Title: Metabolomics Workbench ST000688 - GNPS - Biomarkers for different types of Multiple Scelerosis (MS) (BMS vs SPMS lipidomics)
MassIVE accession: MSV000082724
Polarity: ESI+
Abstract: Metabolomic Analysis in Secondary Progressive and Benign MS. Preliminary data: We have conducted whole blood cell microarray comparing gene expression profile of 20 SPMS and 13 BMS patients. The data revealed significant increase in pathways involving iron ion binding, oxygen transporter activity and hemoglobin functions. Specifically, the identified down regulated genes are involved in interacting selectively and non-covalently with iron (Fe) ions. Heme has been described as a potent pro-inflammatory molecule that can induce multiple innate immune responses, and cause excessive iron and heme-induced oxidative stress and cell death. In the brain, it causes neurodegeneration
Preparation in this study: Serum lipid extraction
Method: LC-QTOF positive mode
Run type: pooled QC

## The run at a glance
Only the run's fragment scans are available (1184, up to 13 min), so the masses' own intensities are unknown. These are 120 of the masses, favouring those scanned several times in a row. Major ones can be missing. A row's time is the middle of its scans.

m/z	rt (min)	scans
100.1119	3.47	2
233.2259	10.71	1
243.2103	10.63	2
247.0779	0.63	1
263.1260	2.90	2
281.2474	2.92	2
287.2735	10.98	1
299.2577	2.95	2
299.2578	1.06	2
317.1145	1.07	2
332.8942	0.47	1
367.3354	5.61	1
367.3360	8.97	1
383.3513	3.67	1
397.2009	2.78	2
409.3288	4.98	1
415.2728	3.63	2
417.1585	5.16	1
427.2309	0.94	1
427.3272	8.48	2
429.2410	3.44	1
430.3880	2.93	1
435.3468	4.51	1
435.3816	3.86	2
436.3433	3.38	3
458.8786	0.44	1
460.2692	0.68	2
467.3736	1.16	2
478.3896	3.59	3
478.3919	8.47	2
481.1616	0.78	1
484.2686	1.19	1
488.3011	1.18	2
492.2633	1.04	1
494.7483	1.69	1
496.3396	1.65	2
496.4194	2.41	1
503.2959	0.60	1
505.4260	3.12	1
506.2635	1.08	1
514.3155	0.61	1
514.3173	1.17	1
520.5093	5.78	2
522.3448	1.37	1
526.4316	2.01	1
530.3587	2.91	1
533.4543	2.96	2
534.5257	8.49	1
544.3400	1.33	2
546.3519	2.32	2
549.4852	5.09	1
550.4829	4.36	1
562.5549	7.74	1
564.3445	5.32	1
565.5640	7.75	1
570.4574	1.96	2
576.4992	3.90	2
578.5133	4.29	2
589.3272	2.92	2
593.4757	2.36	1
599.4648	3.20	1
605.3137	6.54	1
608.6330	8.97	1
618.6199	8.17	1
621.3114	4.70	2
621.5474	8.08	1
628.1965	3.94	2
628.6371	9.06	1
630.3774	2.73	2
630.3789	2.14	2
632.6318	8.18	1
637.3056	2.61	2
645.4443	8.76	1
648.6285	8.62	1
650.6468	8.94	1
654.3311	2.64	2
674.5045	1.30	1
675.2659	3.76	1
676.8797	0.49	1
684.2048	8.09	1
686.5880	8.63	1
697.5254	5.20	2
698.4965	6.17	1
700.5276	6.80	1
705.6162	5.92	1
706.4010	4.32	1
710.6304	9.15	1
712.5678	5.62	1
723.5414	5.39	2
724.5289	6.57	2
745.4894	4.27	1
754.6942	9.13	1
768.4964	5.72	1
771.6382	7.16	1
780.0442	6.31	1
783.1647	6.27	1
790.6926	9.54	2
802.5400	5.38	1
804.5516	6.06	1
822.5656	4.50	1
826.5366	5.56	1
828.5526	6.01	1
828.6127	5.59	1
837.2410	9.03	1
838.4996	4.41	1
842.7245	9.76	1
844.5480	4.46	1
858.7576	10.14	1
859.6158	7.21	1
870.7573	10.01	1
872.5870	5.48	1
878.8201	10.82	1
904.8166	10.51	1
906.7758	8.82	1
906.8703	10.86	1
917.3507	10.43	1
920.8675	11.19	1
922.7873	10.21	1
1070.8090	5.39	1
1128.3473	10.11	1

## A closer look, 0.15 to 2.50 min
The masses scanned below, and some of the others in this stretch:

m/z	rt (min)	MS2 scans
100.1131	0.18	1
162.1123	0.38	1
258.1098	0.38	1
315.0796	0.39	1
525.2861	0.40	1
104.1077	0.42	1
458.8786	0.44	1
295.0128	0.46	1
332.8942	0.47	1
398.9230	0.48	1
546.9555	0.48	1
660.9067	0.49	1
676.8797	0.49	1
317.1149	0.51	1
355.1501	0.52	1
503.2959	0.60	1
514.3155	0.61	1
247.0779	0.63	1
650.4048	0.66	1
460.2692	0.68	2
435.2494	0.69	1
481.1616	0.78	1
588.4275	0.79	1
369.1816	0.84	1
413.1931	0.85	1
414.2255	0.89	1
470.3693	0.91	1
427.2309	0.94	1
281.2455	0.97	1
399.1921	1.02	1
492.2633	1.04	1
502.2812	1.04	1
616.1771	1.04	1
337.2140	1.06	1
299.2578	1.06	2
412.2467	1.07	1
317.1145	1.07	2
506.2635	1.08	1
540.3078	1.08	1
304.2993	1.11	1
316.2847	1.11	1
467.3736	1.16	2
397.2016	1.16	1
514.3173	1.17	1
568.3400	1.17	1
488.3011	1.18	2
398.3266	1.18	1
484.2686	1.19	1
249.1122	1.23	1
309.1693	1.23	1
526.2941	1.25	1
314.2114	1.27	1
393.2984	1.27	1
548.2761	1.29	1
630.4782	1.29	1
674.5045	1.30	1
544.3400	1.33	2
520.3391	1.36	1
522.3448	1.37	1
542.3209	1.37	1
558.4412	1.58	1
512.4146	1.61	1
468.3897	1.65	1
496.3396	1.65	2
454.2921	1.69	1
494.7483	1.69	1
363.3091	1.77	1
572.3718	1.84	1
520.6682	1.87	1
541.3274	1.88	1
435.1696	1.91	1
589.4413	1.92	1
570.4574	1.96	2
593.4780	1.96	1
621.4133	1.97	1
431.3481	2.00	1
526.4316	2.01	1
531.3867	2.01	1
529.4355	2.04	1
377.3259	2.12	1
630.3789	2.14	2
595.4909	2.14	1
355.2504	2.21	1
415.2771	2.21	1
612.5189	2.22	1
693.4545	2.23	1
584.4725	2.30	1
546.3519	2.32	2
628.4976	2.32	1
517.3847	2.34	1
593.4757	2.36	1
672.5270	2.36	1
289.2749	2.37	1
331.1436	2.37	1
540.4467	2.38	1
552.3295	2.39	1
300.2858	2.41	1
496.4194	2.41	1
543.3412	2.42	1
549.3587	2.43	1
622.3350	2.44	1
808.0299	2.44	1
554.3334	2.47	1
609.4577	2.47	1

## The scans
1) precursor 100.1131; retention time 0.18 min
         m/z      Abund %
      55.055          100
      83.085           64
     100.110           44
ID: Ion formula C6H14N+; adduct and structure open.
Peak formulas, by exact mass: 83.085 C6H11+ | 55.055 C4H7+

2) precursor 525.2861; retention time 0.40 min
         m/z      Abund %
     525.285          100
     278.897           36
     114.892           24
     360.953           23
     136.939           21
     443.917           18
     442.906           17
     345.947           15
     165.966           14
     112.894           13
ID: Tentative composition C22H46NaO12+. This ion alone may not settle the call.

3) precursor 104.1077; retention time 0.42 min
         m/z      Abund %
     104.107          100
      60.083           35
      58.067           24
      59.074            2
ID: Tentative composition C5H14NO+. May be an in-source fragment.

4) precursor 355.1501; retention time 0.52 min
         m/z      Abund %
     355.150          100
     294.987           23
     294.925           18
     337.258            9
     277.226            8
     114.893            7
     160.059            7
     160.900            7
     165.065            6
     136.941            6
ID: No annotation.

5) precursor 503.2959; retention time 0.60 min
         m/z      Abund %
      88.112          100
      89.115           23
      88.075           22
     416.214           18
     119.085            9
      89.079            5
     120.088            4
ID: Fragments with one fitting formula: 119.085 C9H11+, 88.112 C5H14N+, 88.075 C4H10NO+. Candidate ion formulas, none certain: C24H43N2O9+ 0.13.

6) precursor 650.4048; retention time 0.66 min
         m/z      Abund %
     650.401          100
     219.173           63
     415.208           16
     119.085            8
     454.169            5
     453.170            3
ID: Fragments with one fitting formula: 119.085 C9H11+. Candidate ion formulas, none certain: C39H56NO7+ 0.16.

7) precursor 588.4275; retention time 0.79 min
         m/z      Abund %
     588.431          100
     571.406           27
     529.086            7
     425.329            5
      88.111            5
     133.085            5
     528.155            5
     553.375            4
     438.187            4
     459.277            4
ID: Fragments with one fitting formula: 88.111 C5H14N+.

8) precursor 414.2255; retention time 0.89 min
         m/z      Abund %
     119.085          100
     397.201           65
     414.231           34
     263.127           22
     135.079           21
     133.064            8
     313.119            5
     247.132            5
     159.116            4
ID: Ion C24H32NO5+, likely [M+NH4]+ of C24H28O5; structure open.
Peak formulas, by exact mass: 414.231 C24H32NO5+ (precursor) | 397.201 C24H29O5+ | 263.127 C15H19O4+ | 247.132 C15H19O3+ | 159.116 C12H15+ | 135.079 C9H11O+ | 133.064 C9H9O+ | 119.085 C9H11+

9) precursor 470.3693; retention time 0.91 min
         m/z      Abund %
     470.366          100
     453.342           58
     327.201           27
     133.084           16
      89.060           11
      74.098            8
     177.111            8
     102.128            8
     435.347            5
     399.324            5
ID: Ion C23H52NO8+, likely [M+NH4]+ of C23H48O8; structure open. Likely class: Organooxygen compounds.
Candidates for C23H48O8 [M+NH4]+, with the chance of each: 0.45 CCCCCCCCCOCCOCCOCCOCCOCCOCCOCCO | 0.55 something else
Peak formulas, by exact mass: 470.366 C23H52NO8+ (precursor) | 453.342 C23H49O8+ | 327.201 C14H31O8+ | 177.111 C8H17O4+ | 133.084 C6H13O3+ | 89.060 C4H9O2+

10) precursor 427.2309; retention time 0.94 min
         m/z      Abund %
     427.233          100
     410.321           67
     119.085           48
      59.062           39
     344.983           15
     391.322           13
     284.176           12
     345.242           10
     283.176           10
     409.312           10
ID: Fragments with one fitting formula: 119.085 C9H11+.

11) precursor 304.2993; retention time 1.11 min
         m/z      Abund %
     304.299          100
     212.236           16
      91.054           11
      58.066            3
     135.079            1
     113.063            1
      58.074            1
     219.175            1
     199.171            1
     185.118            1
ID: Benzododecinium, CCCCCCCCCCCC[N+](C)(C)Cc1ccccc1 or a close isomer (C21H38N, [M]+).
Peak formulas, by exact mass: 304.299 C21H38N+ (precursor) | 212.236 C14H30N+ | 91.054 C7H7+ | 58.066 C3H8N+

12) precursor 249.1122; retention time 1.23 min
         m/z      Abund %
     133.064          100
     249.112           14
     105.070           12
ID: Ion formula C14H17O4+; adduct and structure open.
Peak formulas, by exact mass: 249.112 C14H17O4+ (precursor) | 133.064 C9H9O+ | 105.070 C8H9+

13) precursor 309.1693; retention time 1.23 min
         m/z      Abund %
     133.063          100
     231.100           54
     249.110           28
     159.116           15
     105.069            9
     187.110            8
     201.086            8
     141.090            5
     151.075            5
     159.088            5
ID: Tentative composition C17H25O5+.
Peak formulas, by exact mass: 249.110 C14H17O4+ | 231.100 C14H15O3+ | 187.110 C13H15O+ | 159.116 C12H15+ | 151.075 C9H11O2+ | 141.090 C8H13O2+ | 133.063 C9H9O+ | 105.069 C8H9+

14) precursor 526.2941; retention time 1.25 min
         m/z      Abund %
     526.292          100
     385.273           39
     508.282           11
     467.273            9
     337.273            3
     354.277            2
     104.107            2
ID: [M+H]+ of LPE 22:6, C27H44NO7P (rule-based lipid annotation). Double-bond position and branching are not determined.
Peak formulas, by exact mass: 526.292 C27H45NO7P+ (precursor) | 508.282 C27H43NO6P+ | 385.273 C25H37O3+ | 337.273 C21H37O3+

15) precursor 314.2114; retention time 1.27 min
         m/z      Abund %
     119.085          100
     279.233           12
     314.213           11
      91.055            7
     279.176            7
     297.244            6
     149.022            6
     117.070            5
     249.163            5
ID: Ion C20H28NO2+, likely [M+NH4]+ of C20H24O2; structure open.
Peak formulas, by exact mass: 314.213 C20H28NO2+ (precursor) | 279.176 C20H23O+ | 249.163 C19H21+ | 119.085 C9H11+ | 117.070 C9H9+ | 91.055 C7H7+

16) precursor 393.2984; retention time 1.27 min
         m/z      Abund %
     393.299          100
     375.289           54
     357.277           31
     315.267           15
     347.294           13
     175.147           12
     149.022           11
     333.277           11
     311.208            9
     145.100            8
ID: Tentative composition C24H41O4+.
Peak formulas, by exact mass: 393.299 C24H41O4+ (precursor) | 375.289 C24H39O3+ | 357.277 C24H37O2+ | 347.294 C23H39O2+ | 333.277 C22H37O2+ | 315.267 C22H35O+ | 175.147 C13H19+ | 149.022 C8H5O3+ | 145.100 C11H13+

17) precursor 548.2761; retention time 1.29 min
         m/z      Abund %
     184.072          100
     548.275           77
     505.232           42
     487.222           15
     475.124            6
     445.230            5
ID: Elutes with scan 14, and together they fit one molecule, C27H44NO7P, as [M+H]+ there and [M+Na]+ here. That would make the ion C27H44NNaO7P+.
Peak formulas, by exact mass: 548.275 C27H44NNaO7P+ (precursor) | 505.232 C25H39NaO7P+ | 487.222 C25H37NaO6P+ | 445.230 C20H39NaO7P+

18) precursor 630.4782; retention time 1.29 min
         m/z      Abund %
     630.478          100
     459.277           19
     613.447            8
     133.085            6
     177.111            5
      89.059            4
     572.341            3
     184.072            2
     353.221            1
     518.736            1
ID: Ion C31H68NO11+, likely [M+NH4]+ of C31H64O11; structure open.
Candidates for C31H64O11 [M+NH4]+, with the chance of each: 0.22 CCCCCCCCCCCOCCOCCOCCOCCOCCOCCOCCOCCOCCOCCO | 0.10 CCCCCC(CCCCC)OCCOCCOCCOCCOCCOCCOCCOCCOCCOCCO | 0.06 CCCCCCCCCC(C)OCCOCCOCCOCCOCCOCCOCCOCCOCCOCCO (in silico) | 0.62 something else
Peak formulas, by exact mass: 630.478 C31H68NO11+ (precursor) | 613.447 C31H65O11+ | 459.277 C20H43O11+ | 177.111 C8H17O4+ | 133.085 C6H13O3+ | 89.059 C4H9O2+

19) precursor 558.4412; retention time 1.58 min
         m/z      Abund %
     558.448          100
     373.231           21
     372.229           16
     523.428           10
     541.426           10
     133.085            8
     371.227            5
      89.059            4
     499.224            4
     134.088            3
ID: Fragments with one fitting formula: 89.059 C4H9O2+.

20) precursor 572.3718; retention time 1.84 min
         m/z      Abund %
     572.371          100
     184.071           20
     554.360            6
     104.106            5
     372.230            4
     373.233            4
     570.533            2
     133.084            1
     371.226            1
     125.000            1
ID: Fragments are those of a lysophosphatidylcholine. Mass fits LPC 22:4, C30H54NO7P, as [M+H]+. Double-bond position and branching are not determined.
Peak formulas, by exact mass: 572.371 C30H55NO7P+ (precursor) | 554.360 C30H53NO6P+ | 373.233 C16H38O7P+ | 372.230 C19H35NO4P+ | 184.071 C5H15NO4P+ | 125.000 C2H6O4P+ | 104.106 C5H14NO+

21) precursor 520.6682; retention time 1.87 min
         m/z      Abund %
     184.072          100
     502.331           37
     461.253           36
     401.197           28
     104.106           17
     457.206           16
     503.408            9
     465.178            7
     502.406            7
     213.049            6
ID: Fragments with one fitting formula: 104.106 C5H14NO+.

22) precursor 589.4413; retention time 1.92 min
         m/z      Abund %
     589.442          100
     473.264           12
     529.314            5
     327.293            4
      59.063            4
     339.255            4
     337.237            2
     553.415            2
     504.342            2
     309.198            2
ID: Losses from the precursor: 2 H2O to 553.415.

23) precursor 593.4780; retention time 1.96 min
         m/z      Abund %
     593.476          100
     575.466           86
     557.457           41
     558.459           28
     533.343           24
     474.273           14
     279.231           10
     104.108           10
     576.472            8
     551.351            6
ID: Ion formula C36H65O6+; adduct and structure open.
Peak formulas, by exact mass: 593.476 C36H65O6+ (precursor) | 575.466 C36H63O5+ | 557.457 C36H61O4+ | 279.231 C18H31O2+

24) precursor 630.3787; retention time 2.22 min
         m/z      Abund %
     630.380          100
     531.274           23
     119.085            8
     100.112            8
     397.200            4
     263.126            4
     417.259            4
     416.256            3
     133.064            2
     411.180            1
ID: Fragments with one fitting formula: 100.112 C6H14N+. Candidate ion formulas, none certain: C32H57NO9P+ 0.18.

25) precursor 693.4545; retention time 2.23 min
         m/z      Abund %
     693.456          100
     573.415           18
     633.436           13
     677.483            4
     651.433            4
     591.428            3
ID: Tentative composition C34H70KO11+. This ion alone may not settle the call.
Peak formulas, by exact mass: 693.456 C34H70KO11+ (precursor) | 633.436 C32H66KO9+ | 573.415 C30H62KO7+

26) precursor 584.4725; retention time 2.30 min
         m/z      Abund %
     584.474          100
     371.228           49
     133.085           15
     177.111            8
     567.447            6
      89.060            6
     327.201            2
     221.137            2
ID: Ion C30H66NO9+, likely [M+NH4]+ of C30H62O9; structure open.
Candidates for C30H62O9 [M+NH4]+, with the chance of each: 0.43 CCCCCCCCCCCCCCOCCOCCOCCOCCOCCOCCOCCOCCO | 0.05 CCCCCCCCCCCCC(C)OCCOCCOCCOCCOCCOCCOCCOCCO (in silico) | 0.52 something else
Peak formulas, by exact mass: 584.474 C30H66NO9+ (precursor) | 567.447 C30H63O9+ | 371.228 C16H35O9+ | 327.201 C14H31O8+ | 221.137 C10H21O5+ | 177.111 C8H17O4+ | 133.085 C6H13O3+ | 89.060 C4H9O2+

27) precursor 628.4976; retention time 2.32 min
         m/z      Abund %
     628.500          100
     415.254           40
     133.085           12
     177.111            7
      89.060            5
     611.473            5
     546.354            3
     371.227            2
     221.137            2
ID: Ion C32H70NO10+, likely [M+NH4]+ of C32H66O10; structure open. Likely class: Organooxygen compounds.
Candidates for C32H66O10 [M+NH4]+, with the chance of each: 0.44 CCCCCCCCCCCCCCOCCOCCOCCOCCOCCOCCOCCOCCOCCO | 0.03 CCCCCCCCCCCCC(C)OCCOCCOCCOCCOCCOCCOCCOCCOCCO (in silico) | 0.53 something else
Peak formulas, by exact mass: 628.500 C32H70NO10+ (precursor) | 611.473 C32H67O10+ | 415.254 C18H39O10+ | 371.227 C16H35O9+ | 221.137 C10H21O5+ | 177.111 C8H17O4+ | 133.085 C6H13O3+ | 89.060 C4H9O2+

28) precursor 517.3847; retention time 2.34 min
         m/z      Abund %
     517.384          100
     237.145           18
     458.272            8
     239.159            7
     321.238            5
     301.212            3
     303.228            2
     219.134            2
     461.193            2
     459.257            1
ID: Tentative composition C30H54NaO5+.
Peak formulas, by exact mass: 517.384 C30H54NaO5+ (precursor) | 321.238 C18H34NaO3+ | 303.228 C18H32NaO2+ | 301.212 C18H30NaO2+ | 237.145 C12H22NaO3+ | 219.134 C12H20NaO2+

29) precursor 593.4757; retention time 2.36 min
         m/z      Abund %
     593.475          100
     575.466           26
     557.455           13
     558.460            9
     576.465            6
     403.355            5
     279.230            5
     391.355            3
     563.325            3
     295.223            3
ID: Ion formula C36H65O6+; adduct and structure open.
Peak formulas, by exact mass: 593.475 C36H65O6+ (precursor) | 575.466 C36H63O5+ | 557.455 C36H61O4+ | 403.355 C27H47O2+ | 391.355 C26H47O2+ | 279.230 C18H31O2+

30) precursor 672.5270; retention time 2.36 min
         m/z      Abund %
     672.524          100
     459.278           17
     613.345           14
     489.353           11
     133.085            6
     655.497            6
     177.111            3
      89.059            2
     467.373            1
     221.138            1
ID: Tentatively CCCCCCCCCCCCCCOCCOCCOCCOCCOCCOCCOCCOCCOCCOCCO or a related isomer (C34H70O11, [M+NH4]+).
Peak formulas, by exact mass: 672.524 C34H74NO11+ (precursor) | 655.497 C34H71O11+ | 459.278 C20H43O11+ | 221.138 C10H21O5+ | 177.111 C8H17O4+ | 133.085 C6H13O3+ | 89.059 C4H9O2+

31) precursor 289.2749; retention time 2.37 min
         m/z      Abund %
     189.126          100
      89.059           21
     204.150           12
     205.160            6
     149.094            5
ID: Tentative composition C17H37O3+. A better scan would help confirm this.

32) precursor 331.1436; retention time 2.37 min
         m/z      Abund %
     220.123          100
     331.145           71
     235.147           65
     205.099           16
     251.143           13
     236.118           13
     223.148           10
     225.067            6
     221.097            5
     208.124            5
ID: Candidate ion formulas, none certain: C21H19N2O2+ 0.25.

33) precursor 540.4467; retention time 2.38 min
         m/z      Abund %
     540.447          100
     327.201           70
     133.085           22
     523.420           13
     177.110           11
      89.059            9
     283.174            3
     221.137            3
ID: Ion C28H62NO8+, likely [M+NH4]+ of C28H58O8; structure open.
Candidates for C28H58O8 [M+NH4]+, with the chance of each: 0.26 CCCCCCCCCCCCCCOCCOCCOCCOCCOCCOCCOCCO | 0.06 CCCCCCCCCCCCC(C)OCCOCCOCCOCCOCCOCCOCCO (in silico) | 0.68 something else
Peak formulas, by exact mass: 540.447 C28H62NO8+ (precursor) | 523.420 C28H59O8+ | 327.201 C14H31O8+ | 283.174 C12H27O7+

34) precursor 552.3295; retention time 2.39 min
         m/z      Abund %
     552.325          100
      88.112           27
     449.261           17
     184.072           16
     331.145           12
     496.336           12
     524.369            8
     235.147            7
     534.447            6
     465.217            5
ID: Fragments with one fitting formula: 88.112 C5H14N+.

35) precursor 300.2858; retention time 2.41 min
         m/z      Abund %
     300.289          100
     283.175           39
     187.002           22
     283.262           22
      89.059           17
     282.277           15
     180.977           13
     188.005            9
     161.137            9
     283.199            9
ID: Fragments with one fitting formula: 89.059 C4H9O2+.

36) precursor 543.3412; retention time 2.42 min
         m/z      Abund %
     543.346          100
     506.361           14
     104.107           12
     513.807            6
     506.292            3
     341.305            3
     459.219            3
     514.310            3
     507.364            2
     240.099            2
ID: Fragments with one fitting formula: 104.107 C5H14NO+.

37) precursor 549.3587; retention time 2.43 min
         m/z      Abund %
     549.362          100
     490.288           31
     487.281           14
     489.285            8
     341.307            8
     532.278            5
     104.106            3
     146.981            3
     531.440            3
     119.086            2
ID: Fragments with one fitting formula: 119.086 C9H11+, 104.106 C5H14NO+.

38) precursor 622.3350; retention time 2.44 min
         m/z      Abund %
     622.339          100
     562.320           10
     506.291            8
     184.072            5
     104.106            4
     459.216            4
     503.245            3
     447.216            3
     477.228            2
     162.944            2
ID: Fragments with one fitting formula: 104.106 C5H14NO+.

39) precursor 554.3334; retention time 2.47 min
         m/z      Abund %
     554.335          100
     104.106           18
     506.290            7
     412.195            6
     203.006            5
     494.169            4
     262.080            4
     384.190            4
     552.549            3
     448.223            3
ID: Fragments with one fitting formula: 104.106 C5H14NO+.

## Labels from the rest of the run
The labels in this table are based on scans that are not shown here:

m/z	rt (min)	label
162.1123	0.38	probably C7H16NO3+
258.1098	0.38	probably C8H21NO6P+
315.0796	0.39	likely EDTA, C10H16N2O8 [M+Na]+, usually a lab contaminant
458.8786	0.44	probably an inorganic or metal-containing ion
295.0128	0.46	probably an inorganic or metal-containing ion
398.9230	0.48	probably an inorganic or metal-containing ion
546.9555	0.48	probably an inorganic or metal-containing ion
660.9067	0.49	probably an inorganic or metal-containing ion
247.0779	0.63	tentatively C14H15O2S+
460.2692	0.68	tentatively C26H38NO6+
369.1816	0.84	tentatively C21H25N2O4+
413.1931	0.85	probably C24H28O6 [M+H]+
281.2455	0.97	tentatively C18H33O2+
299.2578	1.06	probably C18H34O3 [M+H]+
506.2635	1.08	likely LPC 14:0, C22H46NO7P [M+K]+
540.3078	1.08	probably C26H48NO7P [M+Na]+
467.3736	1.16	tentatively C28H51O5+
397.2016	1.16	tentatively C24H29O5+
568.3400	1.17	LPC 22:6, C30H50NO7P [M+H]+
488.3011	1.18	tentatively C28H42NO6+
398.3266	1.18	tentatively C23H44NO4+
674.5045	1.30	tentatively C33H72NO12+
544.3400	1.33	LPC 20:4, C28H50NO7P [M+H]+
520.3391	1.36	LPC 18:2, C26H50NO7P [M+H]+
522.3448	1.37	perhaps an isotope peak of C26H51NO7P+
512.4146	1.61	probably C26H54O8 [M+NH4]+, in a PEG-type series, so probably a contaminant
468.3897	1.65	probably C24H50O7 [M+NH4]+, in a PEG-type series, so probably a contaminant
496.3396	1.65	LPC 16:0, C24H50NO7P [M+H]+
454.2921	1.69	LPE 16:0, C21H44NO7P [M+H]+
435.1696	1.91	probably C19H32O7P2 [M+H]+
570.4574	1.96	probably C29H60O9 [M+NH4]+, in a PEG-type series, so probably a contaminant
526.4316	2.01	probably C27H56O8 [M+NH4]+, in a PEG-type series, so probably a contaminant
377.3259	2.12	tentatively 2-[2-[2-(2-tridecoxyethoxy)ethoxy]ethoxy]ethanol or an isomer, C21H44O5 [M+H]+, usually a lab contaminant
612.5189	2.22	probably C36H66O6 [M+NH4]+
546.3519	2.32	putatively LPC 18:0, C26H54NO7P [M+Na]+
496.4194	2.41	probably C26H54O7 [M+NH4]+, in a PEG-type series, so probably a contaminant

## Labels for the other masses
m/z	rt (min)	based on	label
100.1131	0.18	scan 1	C6H14N+
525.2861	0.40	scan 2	tentatively C22H46NaO12+
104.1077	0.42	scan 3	tentatively C5H14NO+
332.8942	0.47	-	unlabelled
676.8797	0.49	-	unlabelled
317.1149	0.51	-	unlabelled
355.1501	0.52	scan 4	unlabelled
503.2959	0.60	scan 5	unlabelled
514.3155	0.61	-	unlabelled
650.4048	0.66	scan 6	unlabelled
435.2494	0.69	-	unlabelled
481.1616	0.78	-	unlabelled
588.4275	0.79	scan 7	unlabelled
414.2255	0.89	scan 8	probably C24H28O5 [M+NH4]+
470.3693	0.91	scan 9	probably C23H48O8 [M+NH4]+
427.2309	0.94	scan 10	unlabelled
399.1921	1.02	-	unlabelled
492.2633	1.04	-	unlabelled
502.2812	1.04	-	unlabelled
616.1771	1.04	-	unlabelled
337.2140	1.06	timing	probably [M+K]+ of the molecule that gives 299.2578 (C18H34O3)
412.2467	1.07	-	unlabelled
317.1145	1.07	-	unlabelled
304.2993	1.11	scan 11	Benzododecinium or an isomer, C21H38N [M]+, usually a lab contaminant
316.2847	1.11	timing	probably [M+NH4]+ of the molecule that gives 299.2578 (C18H34O3)
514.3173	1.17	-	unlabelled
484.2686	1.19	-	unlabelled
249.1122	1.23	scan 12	C14H17O4+
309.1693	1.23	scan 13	tentatively C17H25O5+
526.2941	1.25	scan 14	LPE 22:6, C27H44NO7P [M+H]+
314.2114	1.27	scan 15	probably C20H24O2 [M+NH4]+
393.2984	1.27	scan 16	tentatively C24H41O4+
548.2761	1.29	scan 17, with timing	probably [M+Na]+ of the molecule that gives 526.2941 (LPE 22:6)
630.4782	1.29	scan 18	probably C31H64O11 [M+NH4]+
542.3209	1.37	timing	probably [M+Na]+ of the molecule that gives 520.3391 (LPC 18:2)
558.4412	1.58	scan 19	unlabelled
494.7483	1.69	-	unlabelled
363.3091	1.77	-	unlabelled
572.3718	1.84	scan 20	LPC 22:4, C30H54NO7P [M+H]+
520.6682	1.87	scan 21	unlabelled
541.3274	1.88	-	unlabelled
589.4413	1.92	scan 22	unlabelled
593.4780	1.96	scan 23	C36H65O6+
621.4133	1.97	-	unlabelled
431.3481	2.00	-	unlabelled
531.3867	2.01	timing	probably [M+Na]+ of the molecule that gives 526.4316 (C27H56O8), in a PEG-type series, so probably a contaminant
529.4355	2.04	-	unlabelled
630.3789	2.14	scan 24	unlabelled
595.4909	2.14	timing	probably [M+H]+ of the molecule that gives 612.5189 (C36H66O6)
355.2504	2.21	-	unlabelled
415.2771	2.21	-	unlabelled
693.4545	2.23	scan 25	tentatively C34H70KO11+
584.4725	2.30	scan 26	probably C30H62O9 [M+NH4]+, in a PEG-type series, so probably a contaminant
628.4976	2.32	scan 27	probably C32H66O10 [M+NH4]+, in a PEG-type series, so probably a contaminant
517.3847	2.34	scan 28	tentatively C30H54NaO5+
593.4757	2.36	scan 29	C36H65O6+
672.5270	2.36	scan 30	tentatively CCCCCCCCCCCCCCOCCOCCOCCOCCOCCOCCOCCOCCOCCOCCO or an isomer, C34H70O11 [M+NH4]+, usually a lab contaminant
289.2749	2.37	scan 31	tentatively C17H37O3+
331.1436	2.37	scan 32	unlabelled
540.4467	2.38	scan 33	probably C28H58O8 [M+NH4]+, in a PEG-type series, so probably a contaminant
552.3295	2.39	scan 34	unlabelled
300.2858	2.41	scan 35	unlabelled
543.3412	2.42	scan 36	unlabelled
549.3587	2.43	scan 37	unlabelled
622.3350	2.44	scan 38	unlabelled
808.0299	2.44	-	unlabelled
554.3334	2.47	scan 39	unlabelled
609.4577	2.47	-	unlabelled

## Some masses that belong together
- At 1.06 min, 3 masses probably come from one molecule, C18H34O3: 299.2578 [M+H]+, 316.2847 [M+NH4]+ and 337.2140 [M+K]+.
- At 1.25 min, 2 masses probably come from one molecule, LPE 22:6 (C27H44NO7P): 526.2941 [M+H]+ and 548.2761 [M+Na]+.
- At 1.36 min, 2 masses probably come from one molecule, LPC 18:2 (C26H50NO7P): 520.3391 [M+H]+ and 542.3209 [M+Na]+.
- At 2.01 min, 2 masses probably come from one molecule, C27H56O8, in a PEG-type series, so probably a contaminant: 526.4316 [M+NH4]+ and 531.3867 [M+Na]+.
- At 2.22 min, 2 masses probably come from one molecule, C36H66O6: 612.5189 [M+NH4]+ and 595.4909 [M+H]+.